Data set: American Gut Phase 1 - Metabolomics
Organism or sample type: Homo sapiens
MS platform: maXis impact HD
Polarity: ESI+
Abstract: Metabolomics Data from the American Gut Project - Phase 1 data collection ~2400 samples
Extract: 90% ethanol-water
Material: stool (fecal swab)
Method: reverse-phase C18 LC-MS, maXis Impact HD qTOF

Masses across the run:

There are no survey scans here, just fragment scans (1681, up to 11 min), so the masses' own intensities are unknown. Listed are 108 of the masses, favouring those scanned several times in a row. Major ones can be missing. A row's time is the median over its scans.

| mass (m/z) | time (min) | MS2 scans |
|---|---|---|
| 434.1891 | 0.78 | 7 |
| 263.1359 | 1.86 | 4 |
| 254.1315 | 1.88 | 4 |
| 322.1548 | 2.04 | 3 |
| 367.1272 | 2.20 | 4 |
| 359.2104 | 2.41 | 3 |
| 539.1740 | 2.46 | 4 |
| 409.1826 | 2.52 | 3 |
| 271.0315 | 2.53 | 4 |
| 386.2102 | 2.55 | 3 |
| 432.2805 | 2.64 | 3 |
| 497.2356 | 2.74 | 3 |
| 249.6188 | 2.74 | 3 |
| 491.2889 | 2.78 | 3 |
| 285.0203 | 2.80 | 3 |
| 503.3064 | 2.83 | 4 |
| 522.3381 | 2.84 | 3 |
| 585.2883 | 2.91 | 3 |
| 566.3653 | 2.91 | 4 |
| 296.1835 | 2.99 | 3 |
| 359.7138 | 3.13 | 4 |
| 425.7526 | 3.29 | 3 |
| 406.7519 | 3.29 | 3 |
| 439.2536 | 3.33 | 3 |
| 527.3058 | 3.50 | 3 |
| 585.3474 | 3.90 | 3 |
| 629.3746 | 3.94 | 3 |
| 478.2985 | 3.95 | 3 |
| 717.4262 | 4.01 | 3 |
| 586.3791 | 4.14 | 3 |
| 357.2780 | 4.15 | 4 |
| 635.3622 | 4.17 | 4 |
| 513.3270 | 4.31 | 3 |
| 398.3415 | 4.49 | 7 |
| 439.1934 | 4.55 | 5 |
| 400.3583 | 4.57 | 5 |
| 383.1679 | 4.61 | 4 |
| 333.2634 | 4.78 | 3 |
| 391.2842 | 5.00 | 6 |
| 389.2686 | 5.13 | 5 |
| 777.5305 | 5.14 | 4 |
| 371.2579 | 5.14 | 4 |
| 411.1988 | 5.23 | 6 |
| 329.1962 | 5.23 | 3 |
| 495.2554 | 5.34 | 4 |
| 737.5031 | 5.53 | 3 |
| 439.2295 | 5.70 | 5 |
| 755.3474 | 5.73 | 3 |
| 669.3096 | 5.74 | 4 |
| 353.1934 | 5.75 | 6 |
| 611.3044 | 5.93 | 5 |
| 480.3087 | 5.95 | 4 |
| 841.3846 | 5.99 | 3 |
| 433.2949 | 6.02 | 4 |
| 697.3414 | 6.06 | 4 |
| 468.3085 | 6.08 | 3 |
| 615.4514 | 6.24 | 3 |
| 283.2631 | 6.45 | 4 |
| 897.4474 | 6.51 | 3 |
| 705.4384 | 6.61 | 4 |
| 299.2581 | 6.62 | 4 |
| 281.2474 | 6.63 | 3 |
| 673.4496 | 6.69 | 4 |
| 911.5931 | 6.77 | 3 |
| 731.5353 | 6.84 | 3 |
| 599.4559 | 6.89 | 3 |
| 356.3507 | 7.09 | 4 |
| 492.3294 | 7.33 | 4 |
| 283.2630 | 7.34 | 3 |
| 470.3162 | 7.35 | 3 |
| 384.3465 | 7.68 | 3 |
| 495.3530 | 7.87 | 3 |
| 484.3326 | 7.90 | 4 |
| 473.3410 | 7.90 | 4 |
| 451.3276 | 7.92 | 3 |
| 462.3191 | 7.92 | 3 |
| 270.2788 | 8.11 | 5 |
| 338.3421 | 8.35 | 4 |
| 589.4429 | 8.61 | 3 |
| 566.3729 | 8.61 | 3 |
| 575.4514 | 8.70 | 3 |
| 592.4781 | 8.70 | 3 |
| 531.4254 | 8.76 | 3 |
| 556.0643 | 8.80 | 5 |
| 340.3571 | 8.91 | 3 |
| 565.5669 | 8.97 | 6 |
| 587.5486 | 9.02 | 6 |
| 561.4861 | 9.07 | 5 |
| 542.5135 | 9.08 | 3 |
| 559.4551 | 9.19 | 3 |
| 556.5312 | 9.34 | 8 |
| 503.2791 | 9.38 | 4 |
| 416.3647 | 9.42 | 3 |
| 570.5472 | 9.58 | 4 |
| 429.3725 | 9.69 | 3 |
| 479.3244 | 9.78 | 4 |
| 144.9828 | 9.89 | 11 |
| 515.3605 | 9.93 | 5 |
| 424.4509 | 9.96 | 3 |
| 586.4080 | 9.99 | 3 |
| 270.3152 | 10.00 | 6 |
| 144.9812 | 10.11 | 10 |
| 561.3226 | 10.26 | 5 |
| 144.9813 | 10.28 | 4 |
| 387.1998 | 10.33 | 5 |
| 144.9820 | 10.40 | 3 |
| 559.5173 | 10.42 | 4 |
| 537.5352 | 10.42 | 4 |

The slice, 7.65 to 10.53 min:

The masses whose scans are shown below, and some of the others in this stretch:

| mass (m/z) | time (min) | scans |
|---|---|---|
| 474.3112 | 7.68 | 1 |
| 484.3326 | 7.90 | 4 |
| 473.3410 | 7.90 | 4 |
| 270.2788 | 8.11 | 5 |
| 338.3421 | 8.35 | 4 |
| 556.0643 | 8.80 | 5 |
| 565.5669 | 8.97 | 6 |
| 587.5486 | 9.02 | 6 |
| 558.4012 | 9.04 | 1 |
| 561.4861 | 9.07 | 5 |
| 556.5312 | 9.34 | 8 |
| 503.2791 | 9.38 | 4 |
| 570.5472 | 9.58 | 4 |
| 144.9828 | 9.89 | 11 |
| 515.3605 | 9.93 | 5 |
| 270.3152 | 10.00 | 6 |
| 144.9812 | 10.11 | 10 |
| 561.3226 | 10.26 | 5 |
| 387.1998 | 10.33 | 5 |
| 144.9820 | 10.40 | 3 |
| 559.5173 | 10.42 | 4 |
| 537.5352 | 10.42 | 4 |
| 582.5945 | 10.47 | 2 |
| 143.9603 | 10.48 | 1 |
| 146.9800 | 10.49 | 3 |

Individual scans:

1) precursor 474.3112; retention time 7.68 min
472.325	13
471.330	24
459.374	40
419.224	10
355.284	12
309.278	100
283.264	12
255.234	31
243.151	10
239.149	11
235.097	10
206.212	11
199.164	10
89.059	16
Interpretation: Fragments with one fitting formula: 89.059 C4H9O2+. Often a marker: 89.059 (polyethylene glycol unit); isomers are possible.

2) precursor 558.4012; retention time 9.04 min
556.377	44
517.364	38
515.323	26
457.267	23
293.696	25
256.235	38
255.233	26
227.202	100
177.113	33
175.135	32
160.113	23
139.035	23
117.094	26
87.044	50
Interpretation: Fragments with one fitting formula: 87.044 C4H7O2+.

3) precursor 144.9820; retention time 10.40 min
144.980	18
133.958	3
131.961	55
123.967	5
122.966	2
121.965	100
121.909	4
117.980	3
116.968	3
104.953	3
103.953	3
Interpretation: Reads as inorganic or metal-containing ion.

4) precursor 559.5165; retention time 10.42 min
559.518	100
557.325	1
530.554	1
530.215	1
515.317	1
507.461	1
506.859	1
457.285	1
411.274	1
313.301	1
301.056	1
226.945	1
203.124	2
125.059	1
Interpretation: Ion formula probably C34H68N2NaO2+. This ion alone may not settle the call.

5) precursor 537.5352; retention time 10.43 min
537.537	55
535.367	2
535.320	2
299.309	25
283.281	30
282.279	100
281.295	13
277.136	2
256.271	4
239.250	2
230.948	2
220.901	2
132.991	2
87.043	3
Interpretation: Tentatively N-[2-(hexadecanoylamino)ethyl]hexadecanamide, CCCCCCCCCCCCCCCC(=O)NCCNC(=O)CCCCCCCCCCCCCCC or a related isomer (C34H68N2O2, [M+H]+). This scan alone may not settle the call.
Peaks: 537.537: precursor | 282.279: C18H36NO+ | 281.295: C18H37N2+

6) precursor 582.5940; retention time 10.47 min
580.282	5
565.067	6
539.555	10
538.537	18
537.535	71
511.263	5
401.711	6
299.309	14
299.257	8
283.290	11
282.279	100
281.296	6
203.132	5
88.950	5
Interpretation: Tentatively N-[2-(hexadecanoylamino)ethyl]octadecanamide, CCCCCCCCCCCCCCCCCC(=O)NCCNC(=O)CCCCCCCCCCCCCCC or a related isomer (C36H72N2O2, [M+NH4]+). This scan alone may not settle the call.
Peaks: 537.535: C34H69N2O2+ loss of C2H7N | 282.279: C18H36NO+

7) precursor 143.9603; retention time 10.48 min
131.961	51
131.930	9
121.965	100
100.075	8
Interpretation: Reads as inorganic or metal-containing ion. This scan alone may not settle the call.

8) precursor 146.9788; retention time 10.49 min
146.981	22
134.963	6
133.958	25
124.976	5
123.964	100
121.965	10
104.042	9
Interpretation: Reads as inorganic or metal-containing ion.

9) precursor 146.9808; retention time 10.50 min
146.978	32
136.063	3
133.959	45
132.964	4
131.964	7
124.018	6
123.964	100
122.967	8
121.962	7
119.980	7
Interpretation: Reads as inorganic or metal-containing ion.

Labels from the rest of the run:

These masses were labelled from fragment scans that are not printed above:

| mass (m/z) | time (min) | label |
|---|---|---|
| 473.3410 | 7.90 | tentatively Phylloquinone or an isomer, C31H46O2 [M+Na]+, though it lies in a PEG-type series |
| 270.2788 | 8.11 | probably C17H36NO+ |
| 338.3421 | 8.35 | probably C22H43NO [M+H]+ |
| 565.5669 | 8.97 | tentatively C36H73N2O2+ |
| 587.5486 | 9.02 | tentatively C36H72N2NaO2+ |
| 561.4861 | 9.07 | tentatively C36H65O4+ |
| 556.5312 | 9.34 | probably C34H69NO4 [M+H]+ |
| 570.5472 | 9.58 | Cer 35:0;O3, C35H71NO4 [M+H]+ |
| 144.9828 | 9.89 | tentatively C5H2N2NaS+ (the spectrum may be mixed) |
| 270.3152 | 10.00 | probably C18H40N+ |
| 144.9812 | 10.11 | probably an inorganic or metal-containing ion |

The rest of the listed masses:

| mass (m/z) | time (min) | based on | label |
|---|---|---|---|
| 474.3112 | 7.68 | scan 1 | not assigned |
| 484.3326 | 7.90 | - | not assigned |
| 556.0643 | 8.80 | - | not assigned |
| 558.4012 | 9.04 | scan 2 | not assigned |
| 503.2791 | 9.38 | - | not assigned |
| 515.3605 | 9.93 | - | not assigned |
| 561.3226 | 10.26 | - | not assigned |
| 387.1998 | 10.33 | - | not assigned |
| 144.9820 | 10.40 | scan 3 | probably an inorganic or metal-containing ion |
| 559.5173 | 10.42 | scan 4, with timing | probably [M+Na]+ of the molecule that gives 537.5352 (tentatively N-[2-(hexadecanoylamino)ethyl]hexadecanamide or an isomer), usually a lab contaminant |
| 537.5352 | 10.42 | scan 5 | tentatively N-[2-(hexadecanoylamino)ethyl]hexadecanamide or an isomer, C34H68N2O2 [M+H]+, usually a lab contaminant |
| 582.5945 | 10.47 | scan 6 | tentatively N-[2-(hexadecanoylamino)ethyl]octadecanamide or an isomer, C36H72N2O2 [M+NH4]+, usually a lab contaminant |
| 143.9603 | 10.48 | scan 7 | probably an inorganic or metal-containing ion |
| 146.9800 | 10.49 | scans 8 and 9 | probably an inorganic or metal-containing ion |

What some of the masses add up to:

- At 10.42 min, 2 masses probably come from one molecule, tentatively N-[2-(hexadecanoylamino)ethyl]hexadecanamide or an isomer (C34H68N2O2), usually a lab contaminant: 537.5352 [M+H]+ and 559.5173 [M+Na]+.